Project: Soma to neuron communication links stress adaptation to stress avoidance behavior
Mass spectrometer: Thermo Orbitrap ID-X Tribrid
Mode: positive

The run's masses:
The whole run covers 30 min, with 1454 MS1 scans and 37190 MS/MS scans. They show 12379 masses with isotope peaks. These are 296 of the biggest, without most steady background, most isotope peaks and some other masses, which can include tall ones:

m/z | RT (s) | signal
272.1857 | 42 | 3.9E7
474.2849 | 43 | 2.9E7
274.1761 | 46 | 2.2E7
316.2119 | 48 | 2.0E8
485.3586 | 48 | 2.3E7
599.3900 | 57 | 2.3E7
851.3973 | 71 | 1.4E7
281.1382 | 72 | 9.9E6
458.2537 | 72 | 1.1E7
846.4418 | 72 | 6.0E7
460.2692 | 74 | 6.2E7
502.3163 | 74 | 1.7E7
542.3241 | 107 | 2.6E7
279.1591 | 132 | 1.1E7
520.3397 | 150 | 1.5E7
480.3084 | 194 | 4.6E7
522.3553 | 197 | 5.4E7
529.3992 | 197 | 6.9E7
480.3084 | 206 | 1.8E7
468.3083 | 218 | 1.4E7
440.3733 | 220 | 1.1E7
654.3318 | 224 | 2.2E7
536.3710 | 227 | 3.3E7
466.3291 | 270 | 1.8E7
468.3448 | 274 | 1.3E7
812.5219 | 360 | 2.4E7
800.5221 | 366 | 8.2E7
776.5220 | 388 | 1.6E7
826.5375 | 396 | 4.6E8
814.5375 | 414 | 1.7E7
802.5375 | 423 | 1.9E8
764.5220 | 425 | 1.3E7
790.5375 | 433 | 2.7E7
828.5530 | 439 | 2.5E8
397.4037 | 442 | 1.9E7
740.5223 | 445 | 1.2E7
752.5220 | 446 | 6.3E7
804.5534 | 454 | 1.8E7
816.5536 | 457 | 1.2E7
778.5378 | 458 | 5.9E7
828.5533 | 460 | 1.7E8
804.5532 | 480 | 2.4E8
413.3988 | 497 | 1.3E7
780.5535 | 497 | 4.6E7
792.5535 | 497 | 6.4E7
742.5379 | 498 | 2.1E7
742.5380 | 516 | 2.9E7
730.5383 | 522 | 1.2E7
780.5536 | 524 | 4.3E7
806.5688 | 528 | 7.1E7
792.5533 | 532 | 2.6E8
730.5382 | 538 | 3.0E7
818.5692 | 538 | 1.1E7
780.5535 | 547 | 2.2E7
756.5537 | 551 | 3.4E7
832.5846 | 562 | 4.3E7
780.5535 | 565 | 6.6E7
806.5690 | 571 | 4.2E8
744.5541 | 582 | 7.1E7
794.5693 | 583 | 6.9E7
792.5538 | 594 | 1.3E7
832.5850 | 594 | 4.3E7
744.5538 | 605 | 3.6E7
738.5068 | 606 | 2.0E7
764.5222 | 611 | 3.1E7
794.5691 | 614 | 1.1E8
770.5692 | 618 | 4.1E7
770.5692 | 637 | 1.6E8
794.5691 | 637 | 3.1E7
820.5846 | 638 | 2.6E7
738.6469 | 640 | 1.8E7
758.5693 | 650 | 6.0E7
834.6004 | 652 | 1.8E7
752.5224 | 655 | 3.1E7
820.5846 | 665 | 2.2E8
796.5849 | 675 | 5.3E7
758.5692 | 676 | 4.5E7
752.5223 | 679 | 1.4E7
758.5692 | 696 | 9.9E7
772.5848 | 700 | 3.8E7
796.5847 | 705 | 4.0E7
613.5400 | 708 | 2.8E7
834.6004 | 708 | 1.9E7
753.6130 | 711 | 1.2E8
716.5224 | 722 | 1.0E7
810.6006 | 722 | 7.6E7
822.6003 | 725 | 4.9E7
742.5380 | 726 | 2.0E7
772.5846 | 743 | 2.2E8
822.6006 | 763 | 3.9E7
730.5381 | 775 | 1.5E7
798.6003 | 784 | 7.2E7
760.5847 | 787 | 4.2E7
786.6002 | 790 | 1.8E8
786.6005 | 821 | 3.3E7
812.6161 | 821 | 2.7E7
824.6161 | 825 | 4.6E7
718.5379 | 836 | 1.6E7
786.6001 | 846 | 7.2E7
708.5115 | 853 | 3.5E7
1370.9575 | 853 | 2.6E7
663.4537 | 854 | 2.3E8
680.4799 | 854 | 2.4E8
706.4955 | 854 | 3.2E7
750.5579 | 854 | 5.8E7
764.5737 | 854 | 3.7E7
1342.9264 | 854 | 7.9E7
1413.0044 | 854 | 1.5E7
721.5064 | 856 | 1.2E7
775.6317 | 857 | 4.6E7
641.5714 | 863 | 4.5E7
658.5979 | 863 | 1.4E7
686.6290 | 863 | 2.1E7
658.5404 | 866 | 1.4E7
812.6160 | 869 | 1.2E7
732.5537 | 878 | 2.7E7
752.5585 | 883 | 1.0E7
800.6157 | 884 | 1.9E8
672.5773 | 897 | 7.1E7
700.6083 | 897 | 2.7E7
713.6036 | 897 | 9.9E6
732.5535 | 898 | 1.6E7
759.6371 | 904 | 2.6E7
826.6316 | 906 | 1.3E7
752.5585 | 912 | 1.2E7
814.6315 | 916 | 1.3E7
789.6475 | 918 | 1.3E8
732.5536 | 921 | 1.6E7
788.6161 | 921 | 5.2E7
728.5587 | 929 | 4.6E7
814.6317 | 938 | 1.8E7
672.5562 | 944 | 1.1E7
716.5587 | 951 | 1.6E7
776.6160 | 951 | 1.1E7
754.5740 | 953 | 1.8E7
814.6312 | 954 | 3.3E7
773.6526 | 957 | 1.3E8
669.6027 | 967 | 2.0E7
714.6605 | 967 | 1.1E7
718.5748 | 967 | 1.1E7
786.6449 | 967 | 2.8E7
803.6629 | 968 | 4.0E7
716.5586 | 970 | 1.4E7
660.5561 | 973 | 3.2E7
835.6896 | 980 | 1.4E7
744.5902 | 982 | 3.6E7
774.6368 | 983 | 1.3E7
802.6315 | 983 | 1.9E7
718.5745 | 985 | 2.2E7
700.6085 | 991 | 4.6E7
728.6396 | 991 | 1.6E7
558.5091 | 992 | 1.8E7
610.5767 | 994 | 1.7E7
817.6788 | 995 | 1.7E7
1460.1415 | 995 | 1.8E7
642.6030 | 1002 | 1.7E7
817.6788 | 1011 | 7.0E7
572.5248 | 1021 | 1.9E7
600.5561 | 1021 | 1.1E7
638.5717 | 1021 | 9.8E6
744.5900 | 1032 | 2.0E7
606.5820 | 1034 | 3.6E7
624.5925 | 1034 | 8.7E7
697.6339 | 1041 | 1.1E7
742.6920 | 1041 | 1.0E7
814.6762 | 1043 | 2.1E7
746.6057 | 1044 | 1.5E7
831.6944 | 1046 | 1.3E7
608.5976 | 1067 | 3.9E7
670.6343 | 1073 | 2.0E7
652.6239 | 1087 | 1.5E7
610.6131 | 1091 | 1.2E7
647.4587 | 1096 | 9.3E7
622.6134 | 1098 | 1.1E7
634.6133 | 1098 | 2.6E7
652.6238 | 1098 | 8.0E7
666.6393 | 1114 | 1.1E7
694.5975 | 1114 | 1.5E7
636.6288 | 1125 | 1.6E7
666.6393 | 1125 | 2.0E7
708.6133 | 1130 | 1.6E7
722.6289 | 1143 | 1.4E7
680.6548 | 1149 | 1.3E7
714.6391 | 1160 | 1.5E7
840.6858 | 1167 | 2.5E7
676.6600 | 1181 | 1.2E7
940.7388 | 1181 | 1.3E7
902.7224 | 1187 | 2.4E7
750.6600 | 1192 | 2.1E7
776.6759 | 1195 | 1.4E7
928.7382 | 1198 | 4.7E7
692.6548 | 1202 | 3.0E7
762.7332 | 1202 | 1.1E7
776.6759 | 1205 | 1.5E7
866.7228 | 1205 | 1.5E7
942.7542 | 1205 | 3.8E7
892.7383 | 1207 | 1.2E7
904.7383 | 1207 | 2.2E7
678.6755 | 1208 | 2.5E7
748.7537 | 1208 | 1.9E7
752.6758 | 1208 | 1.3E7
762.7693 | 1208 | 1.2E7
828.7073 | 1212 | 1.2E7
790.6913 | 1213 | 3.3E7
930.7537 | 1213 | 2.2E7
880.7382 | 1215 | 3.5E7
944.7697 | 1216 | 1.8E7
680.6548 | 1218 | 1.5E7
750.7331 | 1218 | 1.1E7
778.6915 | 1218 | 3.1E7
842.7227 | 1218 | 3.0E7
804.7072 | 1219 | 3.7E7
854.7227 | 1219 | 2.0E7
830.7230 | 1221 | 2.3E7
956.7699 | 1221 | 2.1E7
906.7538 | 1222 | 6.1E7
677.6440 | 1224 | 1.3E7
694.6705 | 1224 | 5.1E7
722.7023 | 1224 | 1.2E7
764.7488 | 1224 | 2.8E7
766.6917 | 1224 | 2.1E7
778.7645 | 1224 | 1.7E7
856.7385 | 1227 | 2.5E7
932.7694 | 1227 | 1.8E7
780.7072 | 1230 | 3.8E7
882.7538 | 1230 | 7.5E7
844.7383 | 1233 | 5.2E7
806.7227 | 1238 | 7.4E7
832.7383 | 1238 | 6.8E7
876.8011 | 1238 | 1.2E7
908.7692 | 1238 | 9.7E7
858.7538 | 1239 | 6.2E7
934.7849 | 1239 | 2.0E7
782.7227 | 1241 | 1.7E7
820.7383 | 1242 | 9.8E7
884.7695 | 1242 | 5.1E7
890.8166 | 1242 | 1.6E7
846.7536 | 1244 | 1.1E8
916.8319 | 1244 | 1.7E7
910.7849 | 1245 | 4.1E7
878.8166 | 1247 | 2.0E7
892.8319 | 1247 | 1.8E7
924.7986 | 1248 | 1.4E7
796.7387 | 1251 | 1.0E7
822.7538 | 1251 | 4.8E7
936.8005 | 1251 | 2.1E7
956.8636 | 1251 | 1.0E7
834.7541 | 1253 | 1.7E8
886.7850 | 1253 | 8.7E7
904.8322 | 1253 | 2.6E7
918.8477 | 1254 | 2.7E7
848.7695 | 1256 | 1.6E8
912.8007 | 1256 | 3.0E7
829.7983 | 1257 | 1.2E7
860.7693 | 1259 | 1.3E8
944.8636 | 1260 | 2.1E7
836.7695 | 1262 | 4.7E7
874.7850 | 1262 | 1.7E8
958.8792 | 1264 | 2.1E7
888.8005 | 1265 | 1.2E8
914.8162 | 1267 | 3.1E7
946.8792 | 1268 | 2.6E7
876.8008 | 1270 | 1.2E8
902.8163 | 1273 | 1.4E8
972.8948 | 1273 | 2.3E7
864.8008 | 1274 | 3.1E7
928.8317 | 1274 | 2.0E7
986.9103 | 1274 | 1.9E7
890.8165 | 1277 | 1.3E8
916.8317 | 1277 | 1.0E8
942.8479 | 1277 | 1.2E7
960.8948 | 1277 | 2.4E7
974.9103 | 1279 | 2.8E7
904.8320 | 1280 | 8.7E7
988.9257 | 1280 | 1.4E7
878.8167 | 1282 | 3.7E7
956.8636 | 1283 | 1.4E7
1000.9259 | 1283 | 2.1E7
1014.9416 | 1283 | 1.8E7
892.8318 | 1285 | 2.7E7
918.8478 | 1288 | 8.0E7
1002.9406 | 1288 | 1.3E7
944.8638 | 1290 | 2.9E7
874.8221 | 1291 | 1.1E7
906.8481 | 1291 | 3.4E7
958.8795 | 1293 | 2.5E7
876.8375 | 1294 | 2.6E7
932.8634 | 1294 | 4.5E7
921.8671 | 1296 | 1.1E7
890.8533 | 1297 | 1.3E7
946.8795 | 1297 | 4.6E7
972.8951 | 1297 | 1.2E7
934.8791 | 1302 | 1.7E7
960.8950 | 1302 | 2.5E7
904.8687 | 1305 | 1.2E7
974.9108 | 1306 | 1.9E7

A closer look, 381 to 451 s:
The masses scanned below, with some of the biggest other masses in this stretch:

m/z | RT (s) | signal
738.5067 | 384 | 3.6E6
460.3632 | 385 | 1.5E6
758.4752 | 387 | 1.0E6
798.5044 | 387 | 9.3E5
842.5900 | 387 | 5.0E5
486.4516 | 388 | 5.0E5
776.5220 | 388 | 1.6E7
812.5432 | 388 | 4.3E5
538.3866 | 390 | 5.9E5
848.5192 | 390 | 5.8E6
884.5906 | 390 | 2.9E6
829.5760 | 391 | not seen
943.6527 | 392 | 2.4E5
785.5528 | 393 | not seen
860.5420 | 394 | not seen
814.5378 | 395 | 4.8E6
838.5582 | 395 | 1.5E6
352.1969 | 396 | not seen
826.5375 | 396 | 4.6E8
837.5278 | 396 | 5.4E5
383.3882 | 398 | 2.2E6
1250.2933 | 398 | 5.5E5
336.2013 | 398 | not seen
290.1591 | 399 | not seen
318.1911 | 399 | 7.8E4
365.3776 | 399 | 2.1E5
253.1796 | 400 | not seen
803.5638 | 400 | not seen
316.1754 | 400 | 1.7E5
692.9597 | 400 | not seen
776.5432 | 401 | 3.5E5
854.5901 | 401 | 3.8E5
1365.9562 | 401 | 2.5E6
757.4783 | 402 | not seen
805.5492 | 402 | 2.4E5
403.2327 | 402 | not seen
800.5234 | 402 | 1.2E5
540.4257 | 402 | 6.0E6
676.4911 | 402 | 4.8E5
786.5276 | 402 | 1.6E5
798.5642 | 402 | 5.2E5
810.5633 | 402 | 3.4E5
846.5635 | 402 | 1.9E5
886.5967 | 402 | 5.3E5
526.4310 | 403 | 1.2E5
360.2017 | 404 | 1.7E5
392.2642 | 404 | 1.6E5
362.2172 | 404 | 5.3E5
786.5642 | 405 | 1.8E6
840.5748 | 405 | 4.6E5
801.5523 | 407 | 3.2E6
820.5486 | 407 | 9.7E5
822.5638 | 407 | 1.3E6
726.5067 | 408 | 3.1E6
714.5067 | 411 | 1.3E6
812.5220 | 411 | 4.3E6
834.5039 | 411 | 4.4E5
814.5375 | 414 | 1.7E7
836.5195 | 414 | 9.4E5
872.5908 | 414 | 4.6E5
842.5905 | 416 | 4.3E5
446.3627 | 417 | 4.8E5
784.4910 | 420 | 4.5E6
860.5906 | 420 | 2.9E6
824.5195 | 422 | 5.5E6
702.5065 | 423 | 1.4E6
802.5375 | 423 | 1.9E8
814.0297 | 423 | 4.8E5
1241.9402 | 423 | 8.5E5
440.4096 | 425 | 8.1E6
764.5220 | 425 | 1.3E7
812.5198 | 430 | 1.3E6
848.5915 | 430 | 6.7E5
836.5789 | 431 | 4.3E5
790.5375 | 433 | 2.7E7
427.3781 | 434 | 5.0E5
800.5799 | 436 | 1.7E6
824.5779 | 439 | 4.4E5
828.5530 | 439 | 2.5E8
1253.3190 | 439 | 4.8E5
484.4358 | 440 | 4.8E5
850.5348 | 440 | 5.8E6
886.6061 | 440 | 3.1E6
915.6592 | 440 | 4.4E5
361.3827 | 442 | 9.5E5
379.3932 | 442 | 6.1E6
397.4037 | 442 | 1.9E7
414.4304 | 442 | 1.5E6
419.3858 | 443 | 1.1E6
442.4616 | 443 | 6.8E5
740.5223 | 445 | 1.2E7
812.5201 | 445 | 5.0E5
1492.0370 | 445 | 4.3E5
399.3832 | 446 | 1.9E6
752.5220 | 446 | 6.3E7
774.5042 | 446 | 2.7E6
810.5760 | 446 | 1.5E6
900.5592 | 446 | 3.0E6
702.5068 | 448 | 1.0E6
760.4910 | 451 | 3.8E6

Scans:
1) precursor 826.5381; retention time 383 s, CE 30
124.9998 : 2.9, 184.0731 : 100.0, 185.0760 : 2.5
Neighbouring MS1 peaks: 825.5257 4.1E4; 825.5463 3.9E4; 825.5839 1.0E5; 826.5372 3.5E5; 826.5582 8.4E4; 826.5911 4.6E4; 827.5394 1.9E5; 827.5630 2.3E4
[M+H]+ of PC 40:10, C48H76NO8P.
Fragment ions:
  184.0731 = C5H15NO4P+

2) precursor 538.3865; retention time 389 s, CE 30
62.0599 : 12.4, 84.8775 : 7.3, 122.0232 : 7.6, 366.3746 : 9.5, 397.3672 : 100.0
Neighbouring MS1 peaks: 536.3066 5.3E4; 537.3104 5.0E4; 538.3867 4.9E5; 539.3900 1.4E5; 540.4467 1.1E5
lysophosphatidylethanolamine; LPE 22:0; C27H56NO7P; [M+H]+. Branching and the place of the chain on the backbone are not determined.
Fragment ions:
  62.0599 = C2H8NO+
  122.0232 = C6H4NO2+
  397.3672 = C25H49O3+ loss of C2H8NO4P

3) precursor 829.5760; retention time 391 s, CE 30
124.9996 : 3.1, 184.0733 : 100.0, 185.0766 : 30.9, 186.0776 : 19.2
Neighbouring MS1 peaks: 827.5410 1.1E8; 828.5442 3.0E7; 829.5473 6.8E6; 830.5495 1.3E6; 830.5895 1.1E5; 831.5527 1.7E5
Best ion formula, uncertain: C45H83NO10P+. What was isolated is the M+1 isotope of that ion.

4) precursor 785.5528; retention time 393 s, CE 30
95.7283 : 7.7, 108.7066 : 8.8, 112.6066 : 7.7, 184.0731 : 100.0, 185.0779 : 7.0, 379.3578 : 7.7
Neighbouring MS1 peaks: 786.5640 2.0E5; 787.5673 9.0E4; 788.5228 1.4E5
Best ion formula, uncertain: C43H79NO9P+.

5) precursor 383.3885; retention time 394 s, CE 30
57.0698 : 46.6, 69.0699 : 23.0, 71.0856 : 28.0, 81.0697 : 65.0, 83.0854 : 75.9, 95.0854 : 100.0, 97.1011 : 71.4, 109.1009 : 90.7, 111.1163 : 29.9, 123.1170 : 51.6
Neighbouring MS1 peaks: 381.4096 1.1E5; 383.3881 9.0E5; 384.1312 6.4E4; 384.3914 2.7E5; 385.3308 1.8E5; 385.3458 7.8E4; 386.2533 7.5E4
Ion C25H51O2+, likely [M+H]+ of C25H50O2; structure open.
Fragment ions:
  57.0698 = C4H9+
  69.0699 = C5H9+
  71.0856 = C5H11+
  81.0697 = C6H9+
  83.0854 = C6H11+
  95.0854 = C7H11+
  97.1011 = C7H13+
  109.1009 = C8H13+
  111.1163 = C8H15+
  123.1170 = C9H15+

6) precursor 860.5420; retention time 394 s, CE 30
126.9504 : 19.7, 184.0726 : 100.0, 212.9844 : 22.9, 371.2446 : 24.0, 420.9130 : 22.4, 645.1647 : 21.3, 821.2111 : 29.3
Composition C46H80NNaO10P+; not identified further. This ion alone may not settle the call.
Fragment ions:
  371.2446 = C23H33NO3+•

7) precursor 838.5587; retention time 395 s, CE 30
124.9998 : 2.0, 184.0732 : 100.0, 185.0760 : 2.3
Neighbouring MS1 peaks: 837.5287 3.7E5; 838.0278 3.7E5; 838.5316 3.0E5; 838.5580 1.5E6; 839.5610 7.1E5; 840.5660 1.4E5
Composition C46H81NO10P+; not identified further. Likely class: Glycerophospholipids.
Fragment ions:
  184.0732 = C5H15NO4P+

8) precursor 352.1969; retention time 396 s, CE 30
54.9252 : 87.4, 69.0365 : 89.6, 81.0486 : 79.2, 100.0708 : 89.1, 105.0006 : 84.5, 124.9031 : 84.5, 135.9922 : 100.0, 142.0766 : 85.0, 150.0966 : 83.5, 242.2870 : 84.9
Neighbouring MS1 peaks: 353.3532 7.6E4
Best ion formula, uncertain: C15H30NO8+. This ion alone may not settle the call. Much of the strong signal is not assigned to this ion.

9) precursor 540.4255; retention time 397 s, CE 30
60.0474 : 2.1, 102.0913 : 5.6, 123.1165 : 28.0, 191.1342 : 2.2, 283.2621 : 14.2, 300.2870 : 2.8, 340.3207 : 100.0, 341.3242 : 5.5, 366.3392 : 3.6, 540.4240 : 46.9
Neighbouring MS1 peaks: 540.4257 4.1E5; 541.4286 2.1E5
Ion C31H58NO6+, likely [M+H]+ of C31H57NO6; structure open.
Structure candidates for C31H57NO6 [M+H]+, most likely first:
  23% CCCCCCCCCCCCCCCC(=O)OCCN1C(C)(C)CC(OC(=O)CCC(=O)O)CC1(C)C (in silico)
  77% other
Fragment ions:
  102.0913 = C5H12NO+
  123.1165 = C9H15+
  283.2621 = C18H35O2+
  340.3207 = C21H42NO2+
  540.4240 = C31H58NO6+ precursor

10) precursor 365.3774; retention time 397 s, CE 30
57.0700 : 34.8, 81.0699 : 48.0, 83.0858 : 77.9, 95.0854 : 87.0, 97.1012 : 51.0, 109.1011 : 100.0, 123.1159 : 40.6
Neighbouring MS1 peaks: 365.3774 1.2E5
Elutes with scan 5, and together they fit one molecule, C25H50O2, as [M+H]+ there and [M+H-H2O]+ here. The ion is then C25H49O+.
Fragment ions:
  57.0700 = C4H9+
  81.0699 = C6H9+
  83.0858 = C6H11+
  95.0854 = C7H11+
  97.1012 = C7H13+
  109.1011 = C8H13+
  123.1159 = C9H15+

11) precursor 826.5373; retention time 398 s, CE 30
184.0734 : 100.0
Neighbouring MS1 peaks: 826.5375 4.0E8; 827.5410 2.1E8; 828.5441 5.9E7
[M+H]+ of PC 40:10, C48H76NO8P.
Fragment ions:
  184.0734 = C5H15NO4P+

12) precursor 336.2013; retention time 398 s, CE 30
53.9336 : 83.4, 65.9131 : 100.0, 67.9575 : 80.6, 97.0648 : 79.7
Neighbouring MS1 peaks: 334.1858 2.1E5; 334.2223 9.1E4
Best ion formula, uncertain: C15H30NO7+. This scan alone may not settle the call. Much of the strong signal is not assigned to this ion.

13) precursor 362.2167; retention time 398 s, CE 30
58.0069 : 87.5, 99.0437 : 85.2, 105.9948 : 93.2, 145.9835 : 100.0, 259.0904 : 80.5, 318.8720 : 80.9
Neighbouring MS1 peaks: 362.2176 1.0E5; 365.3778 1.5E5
Composition C17H32NO7+; not identified further. This scan alone may not settle the call. Much of the strong signal is not assigned to this ion.

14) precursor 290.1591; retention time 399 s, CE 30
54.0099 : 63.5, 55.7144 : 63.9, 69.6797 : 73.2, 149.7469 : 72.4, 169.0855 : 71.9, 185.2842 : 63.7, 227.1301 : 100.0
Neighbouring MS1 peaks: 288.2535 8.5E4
Best ion formula, uncertain: C13H24NO6+. This scan alone may not settle the call. Much of the strong signal is not assigned to this ion.

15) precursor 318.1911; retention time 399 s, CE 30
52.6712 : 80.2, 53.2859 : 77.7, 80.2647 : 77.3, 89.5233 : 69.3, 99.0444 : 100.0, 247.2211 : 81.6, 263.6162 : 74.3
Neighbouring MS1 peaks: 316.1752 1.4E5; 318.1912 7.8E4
Composition C15H28NO6+; not identified further. This scan alone may not settle the call. Much of the strong signal is not assigned to this ion.

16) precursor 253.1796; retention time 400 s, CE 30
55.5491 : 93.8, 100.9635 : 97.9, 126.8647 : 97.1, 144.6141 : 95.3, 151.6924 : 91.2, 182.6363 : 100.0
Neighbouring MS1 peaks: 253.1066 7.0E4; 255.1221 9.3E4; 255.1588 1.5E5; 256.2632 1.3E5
Composition C15H25O3+; not identified further. This scan alone may not settle the call. Much of the strong signal is not assigned to this ion.

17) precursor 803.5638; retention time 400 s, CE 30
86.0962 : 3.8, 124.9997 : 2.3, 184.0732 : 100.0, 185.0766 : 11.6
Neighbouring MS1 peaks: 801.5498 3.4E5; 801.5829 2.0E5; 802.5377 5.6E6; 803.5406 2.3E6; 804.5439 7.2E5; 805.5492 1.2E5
Best ion formula, uncertain: C43H81NO10P+. What was isolated is the M+1 isotope of that ion.

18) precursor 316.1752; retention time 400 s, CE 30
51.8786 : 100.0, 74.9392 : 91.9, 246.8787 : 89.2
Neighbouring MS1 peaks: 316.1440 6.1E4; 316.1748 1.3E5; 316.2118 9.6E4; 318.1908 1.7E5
Best ion formula, uncertain: C15H26NO6+. This scan alone may not settle the call. Much of the strong signal is not assigned to this ion. The spectrum may be mixed.

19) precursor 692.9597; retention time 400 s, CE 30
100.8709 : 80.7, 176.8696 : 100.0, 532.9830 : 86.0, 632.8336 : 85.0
Likely inorganic or metal-containing ion.

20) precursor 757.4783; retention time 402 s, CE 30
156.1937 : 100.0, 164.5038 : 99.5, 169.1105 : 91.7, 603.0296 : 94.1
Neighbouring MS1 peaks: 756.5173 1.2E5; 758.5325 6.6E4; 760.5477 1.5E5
Composition C42H71NaO8P+; not identified further. This ion alone may not settle the call. Much of the strong signal is not assigned to this ion.

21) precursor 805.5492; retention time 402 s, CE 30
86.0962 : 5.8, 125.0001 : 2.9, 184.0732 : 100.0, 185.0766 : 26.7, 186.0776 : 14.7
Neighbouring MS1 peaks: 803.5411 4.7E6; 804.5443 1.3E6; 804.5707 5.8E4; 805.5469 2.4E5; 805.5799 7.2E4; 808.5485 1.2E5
Composition C45H78N2O8P+; not identified further. This ion alone may not settle the call.
Fragment ions:
  86.0962 = C5H12N+
  184.0732 = C5H15NO4P+

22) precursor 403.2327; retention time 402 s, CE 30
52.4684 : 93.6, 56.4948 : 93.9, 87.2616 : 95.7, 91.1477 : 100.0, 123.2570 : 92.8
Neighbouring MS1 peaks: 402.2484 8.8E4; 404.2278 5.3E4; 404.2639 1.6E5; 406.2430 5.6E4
Best ion formula, uncertain: C20H35O8+. This ion alone may not settle the call. Much of the strong signal is not assigned to this ion.

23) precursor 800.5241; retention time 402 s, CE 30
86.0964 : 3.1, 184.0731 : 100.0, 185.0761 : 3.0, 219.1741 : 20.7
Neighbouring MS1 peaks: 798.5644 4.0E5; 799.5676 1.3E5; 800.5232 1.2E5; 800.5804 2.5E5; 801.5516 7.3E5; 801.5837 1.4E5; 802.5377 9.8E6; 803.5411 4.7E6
Ion C46H75NO8P+, likely [M+H]+ of C46H74NO8P; structure open.
Fragment ions:
  184.0731 = C5H15NO4P+
  219.1741 = C15H23O+

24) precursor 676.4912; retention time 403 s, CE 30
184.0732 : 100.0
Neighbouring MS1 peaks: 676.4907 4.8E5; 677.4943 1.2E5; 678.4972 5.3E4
Lipid: PC 28:1 (C36H70NO8P, [M+H]+). Only the total of carbons and double bonds is known.
Fragment ions:
  184.0732 = C5H15NO4P+

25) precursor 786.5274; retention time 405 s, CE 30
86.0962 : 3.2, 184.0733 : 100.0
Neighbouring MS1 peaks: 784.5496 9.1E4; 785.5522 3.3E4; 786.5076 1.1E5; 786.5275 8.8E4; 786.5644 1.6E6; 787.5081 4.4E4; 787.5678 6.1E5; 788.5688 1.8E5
Best ion formula, uncertain: C42H77NO10P+. Likely class: Glycerophospholipids. The spectrum may be mixed.
Fragment ions:
  184.0733 = C5H15NO4P+

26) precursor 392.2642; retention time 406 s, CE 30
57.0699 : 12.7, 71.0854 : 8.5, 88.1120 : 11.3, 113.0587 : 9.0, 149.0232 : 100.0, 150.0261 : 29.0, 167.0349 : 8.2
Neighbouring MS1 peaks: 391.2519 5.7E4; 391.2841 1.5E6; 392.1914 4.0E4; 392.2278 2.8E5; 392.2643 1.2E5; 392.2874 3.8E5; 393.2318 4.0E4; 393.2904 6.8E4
Best ion formula, uncertain: C19H38NO7+. This ion alone may not settle the call. The spectrum may be mixed.
Fragment ions:
  57.0699 = C4H9+
  71.0854 = C5H11+
  88.1120 = C5H14N+
  113.0587 = C6H9O2+
  149.0232 = C8H5O3+

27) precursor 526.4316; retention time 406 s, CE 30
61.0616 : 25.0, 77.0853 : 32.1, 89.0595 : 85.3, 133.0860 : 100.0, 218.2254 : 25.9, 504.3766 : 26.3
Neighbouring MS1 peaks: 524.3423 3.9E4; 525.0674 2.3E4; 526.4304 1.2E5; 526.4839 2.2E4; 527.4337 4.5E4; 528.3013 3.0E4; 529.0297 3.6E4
Ion C27H60NO8+, likely [M+NH4]+ of C27H56O8; structure open. This scan alone may not settle the call.
Structure candidates for C27H56O8 [M+NH4]+, most likely first:
  21% CCCCCCCCCCCCCOCCOCCOCCOCCOCCOCCOCCO
  5% CCCCCCCCCCCC(C)OCCOCCOCCOCCOCCOCCOCCO (in silico)
  74% other

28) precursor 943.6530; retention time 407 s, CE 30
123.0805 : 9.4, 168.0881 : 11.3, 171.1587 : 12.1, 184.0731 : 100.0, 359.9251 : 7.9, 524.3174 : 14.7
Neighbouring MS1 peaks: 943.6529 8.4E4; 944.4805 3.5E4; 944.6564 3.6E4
By mass alone: 168.0881 C6H10N5O+, 123.0805 C8H11O+. No confident formula. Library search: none.

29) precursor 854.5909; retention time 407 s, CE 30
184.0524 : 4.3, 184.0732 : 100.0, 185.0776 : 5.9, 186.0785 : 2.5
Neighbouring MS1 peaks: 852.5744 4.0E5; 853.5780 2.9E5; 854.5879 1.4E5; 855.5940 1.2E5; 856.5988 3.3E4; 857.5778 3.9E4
Tentatively the lipid PS 41:4 (C47H84NO10P, [M+H]+).
Fragment ions:
  184.0732 = C5H15NO4P+

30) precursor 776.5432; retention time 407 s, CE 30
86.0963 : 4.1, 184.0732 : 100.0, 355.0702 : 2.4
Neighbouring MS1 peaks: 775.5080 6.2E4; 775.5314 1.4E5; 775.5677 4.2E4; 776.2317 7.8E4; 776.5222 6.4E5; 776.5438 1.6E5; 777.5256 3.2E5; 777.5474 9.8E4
Tentatively the lipid PS 35:1 (C41H78NO10P, [M+H]+). The spectrum may be mixed.
Fragment ions:
  86.0963 = C5H12N+
  184.0732 = C5H15NO4P+

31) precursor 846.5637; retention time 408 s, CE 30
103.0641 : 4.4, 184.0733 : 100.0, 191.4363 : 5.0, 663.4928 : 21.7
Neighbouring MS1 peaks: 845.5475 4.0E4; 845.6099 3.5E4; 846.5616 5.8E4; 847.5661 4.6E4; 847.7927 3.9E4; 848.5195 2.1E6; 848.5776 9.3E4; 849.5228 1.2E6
Ion C48H81NO9P+, likely [M+H]+ of C48H80NO9P; structure open. Likely class: Glycerophospholipids.
Fragment ions:
  184.0733 = C5H15NO4P+
  663.4928 = C36H72O8P+ loss of C12H9NO

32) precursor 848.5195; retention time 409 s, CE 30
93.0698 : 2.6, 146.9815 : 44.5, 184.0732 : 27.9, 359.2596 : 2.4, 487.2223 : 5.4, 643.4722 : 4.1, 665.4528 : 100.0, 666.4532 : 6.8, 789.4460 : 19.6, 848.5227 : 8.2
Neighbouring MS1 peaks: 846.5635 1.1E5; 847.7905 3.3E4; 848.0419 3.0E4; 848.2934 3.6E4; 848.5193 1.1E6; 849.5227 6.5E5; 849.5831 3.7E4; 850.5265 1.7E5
Probably PC 40:10, C48H76NO8P, as [M+Na]+.
Fragment ions:
  146.9815 = C2H5NaO4P+
  643.4722 = C43H63O4+
  789.4460 = C45H67NaO8P+ loss of C3H9N
  848.5227 = C48H76NNaO8P+ precursor

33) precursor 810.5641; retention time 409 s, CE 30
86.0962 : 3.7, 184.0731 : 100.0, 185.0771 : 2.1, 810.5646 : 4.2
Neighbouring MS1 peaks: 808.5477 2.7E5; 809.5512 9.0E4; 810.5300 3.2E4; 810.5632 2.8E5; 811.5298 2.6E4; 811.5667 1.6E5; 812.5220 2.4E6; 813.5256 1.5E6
Best ion formula, uncertain: C45H81NO9P+.
Fragment ions:
  184.0731 = C5H15NO4P+
  810.5646 = C45H81NO9P+ precursor

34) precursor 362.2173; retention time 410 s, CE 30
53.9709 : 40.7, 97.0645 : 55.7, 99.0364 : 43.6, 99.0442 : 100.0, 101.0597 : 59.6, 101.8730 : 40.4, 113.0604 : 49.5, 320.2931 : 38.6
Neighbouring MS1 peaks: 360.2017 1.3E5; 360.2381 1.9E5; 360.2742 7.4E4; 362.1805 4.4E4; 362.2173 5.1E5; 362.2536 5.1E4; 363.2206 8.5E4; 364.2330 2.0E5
Best ion formula, uncertain: C17H32NO7+. This scan alone may not settle the call.
Structure candidates for C17H28O7 [M+NH4]+, most likely first:
  10% [6-oxo-6-(2-prop-2-enoyloxyethoxy)hexyl] 6-hydroxyhexanoate, C=CC(=O)OCCOC(=O)CCCCCOC(=O)CCCCCO
  90% other
Fragment ions:
  97.0645 = C6H9O+
  99.0442 = C5H7O2+
  101.0597 = C5H9O2+
  113.0604 = C6H9O2+

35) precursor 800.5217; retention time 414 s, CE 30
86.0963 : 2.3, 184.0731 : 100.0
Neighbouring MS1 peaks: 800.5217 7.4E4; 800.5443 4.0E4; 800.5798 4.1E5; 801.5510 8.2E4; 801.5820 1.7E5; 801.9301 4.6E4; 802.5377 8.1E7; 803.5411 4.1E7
Ion C46H75NO8P+, likely [M+H]+ of C46H74NO8P; structure open.
Fragment ions:
  184.0731 = C5H15NO4P+

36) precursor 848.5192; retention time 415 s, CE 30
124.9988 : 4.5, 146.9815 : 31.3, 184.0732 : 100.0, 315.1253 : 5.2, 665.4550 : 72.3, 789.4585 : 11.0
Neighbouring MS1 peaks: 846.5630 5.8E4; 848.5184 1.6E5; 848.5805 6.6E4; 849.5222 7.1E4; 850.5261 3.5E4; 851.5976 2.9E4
Composition C48H76NNaO8P+; not identified further.
Fragment ions:
  146.9815 = C2H5NaO4P+
  665.4550 = C45H61O4+

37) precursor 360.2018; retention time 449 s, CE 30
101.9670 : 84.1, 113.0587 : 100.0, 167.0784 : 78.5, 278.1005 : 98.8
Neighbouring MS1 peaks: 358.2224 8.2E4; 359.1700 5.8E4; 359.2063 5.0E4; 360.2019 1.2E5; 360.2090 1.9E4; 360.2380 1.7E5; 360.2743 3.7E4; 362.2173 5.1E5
Best ion formula, uncertain: C17H30NO7+. This ion alone may not settle the call. Much of the strong signal is not assigned to this ion. The spectrum may be mixed.

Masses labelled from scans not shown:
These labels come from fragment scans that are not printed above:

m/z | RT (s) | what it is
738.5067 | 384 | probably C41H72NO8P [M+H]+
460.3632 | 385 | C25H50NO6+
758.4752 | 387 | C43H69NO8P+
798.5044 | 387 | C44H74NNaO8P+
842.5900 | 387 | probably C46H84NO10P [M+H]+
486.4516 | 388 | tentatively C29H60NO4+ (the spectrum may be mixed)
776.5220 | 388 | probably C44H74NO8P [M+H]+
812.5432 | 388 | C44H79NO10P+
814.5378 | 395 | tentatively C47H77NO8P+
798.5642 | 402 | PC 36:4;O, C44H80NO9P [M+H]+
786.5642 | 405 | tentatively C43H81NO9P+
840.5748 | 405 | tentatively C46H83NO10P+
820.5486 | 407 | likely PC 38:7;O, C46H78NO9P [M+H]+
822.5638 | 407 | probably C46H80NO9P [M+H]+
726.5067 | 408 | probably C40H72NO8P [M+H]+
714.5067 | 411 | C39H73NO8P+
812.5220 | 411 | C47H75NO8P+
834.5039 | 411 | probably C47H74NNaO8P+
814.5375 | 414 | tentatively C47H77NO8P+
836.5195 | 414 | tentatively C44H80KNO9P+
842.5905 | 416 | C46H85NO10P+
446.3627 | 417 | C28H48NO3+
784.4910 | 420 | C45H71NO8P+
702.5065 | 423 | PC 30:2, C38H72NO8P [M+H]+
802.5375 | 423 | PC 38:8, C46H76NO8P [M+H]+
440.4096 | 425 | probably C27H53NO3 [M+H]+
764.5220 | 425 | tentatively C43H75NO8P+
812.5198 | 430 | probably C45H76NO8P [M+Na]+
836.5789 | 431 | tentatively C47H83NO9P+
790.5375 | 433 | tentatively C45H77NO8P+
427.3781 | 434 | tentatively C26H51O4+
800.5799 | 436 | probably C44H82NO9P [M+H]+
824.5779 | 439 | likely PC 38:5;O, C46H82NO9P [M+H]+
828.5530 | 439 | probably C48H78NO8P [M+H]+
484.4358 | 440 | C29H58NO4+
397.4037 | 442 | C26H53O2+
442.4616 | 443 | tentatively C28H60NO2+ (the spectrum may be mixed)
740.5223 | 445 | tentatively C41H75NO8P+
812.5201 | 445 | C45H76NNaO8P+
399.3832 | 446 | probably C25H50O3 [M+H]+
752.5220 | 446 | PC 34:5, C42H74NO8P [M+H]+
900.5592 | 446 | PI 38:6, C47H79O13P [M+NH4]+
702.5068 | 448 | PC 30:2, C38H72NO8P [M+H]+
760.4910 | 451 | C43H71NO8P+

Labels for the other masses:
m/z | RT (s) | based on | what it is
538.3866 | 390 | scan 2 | LPE 22:0, C27H56NO7P [M+H]+
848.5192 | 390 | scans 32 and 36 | likely PC 40:10, C48H76NO8P [M+Na]+
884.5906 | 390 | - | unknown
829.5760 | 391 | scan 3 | perhaps an isotope peak of C45H83NO10P+ (not in the survey scan, so doubtful)
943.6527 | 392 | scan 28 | unknown
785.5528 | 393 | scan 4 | perhaps an isotope peak of C43H79NO9P+ (not in the survey scan, so doubtful)
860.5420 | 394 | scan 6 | probably C46H80NNaO10P+ (not in the survey scan, so doubtful)
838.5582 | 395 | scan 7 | C46H81NO10P+
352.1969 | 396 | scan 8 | tentatively C15H30NO8+ (the spectrum may be mixed) (not in the survey scan, so doubtful)
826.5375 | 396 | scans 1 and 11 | PC 40:10, C48H76NO8P [M+H]+
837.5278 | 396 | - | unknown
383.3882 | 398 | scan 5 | probably C25H50O2 [M+H]+
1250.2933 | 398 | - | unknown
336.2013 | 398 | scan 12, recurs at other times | tentatively C15H30NO7+ (the spectrum may be mixed) (not in the survey scan, so doubtful) (perhaps background, or a peak's tail)
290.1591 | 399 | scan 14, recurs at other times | tentatively C13H24NO6+ (the spectrum may be mixed) (not in the survey scan, so doubtful) (perhaps background, or a peak's tail)
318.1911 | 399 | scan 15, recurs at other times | probably C15H28NO6+ (the spectrum may be mixed) (perhaps background, or a peak's tail)
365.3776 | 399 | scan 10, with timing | probably [M+H-H2O]+ of the molecule that gives 383.3882 (C25H50O2)
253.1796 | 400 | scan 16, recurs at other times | probably C15H25O3+ (the spectrum may be mixed) (not in the survey scan, so doubtful) (perhaps background, or a peak's tail)
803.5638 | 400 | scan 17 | perhaps an isotope peak of C43H81NO10P+ (not in the survey scan, so doubtful)
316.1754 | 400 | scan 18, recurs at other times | tentatively C15H26NO6+ (the spectrum may be mixed) (perhaps background, or a peak's tail)
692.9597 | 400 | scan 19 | probably an inorganic or metal-containing ion (not in the survey scan, so doubtful)
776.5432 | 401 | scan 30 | tentatively PS 35:1, C41H78NO10P [M+H]+ (the spectrum may be mixed)
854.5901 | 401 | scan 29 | tentatively PS 41:4, C47H84NO10P [M+H]+
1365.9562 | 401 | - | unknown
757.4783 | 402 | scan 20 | probably C42H71NaO8P+ (the spectrum may be mixed) (not in the survey scan, so doubtful)
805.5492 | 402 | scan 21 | probably C45H78N2O8P+
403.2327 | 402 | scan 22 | tentatively C20H35O8+ (the spectrum may be mixed) (not in the survey scan, so doubtful)
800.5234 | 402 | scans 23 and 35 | probably C46H74NO8P [M+H]+
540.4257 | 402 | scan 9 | probably C31H57NO6 [M+H]+
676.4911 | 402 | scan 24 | PC 28:1, C36H70NO8P [M+H]+
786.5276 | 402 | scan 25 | tentatively C42H77NO10P+ (the spectrum may be mixed)
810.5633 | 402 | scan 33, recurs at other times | tentatively C45H81NO9P+ (perhaps background, or a peak's tail)
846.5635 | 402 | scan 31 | probably C48H80NO9P [M+H]+
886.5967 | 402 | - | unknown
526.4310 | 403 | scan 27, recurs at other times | probably C27H56O8 [M+NH4]+ (perhaps background, or a peak's tail)
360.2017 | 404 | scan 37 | tentatively C17H30NO7+ (the spectrum may be mixed)
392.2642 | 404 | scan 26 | tentatively C19H38NO7+ (the spectrum may be mixed)
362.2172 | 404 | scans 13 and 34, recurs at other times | probably C17H32NO7+ (the spectrum may be mixed) (perhaps background, or a peak's tail)
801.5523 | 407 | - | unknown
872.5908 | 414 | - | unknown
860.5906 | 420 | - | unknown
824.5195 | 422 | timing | probably [M+Na]+ of the molecule that gives 802.5375 (PC 38:8)
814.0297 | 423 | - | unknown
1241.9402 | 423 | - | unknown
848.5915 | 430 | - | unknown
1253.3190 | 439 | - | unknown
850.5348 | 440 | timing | probably [M+Na]+ of the molecule that gives 828.5530 (C48H78NO8P)
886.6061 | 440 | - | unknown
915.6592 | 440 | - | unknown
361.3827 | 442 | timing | probably [M+H-2H2O]+ of the molecule that gives 397.4037 (C26H52O2)
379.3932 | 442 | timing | probably [M+H-H2O]+ of the molecule that gives 397.4037 (C26H52O2)
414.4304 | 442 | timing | probably [M+NH4]+ of the molecule that gives 397.4037 (C26H52O2)
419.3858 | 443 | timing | probably [M+Na]+ of the molecule that gives 397.4037 (C26H52O2)
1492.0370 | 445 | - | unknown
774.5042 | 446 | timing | probably [M+Na]+ of the molecule that gives 752.5220 (PC 34:5)
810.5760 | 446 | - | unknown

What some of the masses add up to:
- At 398 s, 2 masses probably come from one molecule, C25H50O2: 383.3882 [M+H]+ and 365.3776 [M+H-H2O]+.
- At 423 s, 2 masses probably come from one molecule, PC 38:8 (C46H76NO8P): 802.5375 [M+H]+ and 824.5195 [M+Na]+.
- At 439 s, 2 masses probably come from one molecule, C48H78NO8P: 828.5530 [M+H]+ and 850.5348 [M+Na]+.
- At 442 s, 5 masses probably come from one molecule, C26H52O2: 397.4037 [M+H]+, 419.3858 [M+Na]+, 414.4304 [M+NH4]+, 379.3932 [M+H-H2O]+ and 361.3827 [M+H-2H2O]+.
- At 446 s, 2 masses probably come from one molecule, PC 34:5 (C42H74NO8P): 752.5220 [M+H]+ and 774.5042 [M+Na]+.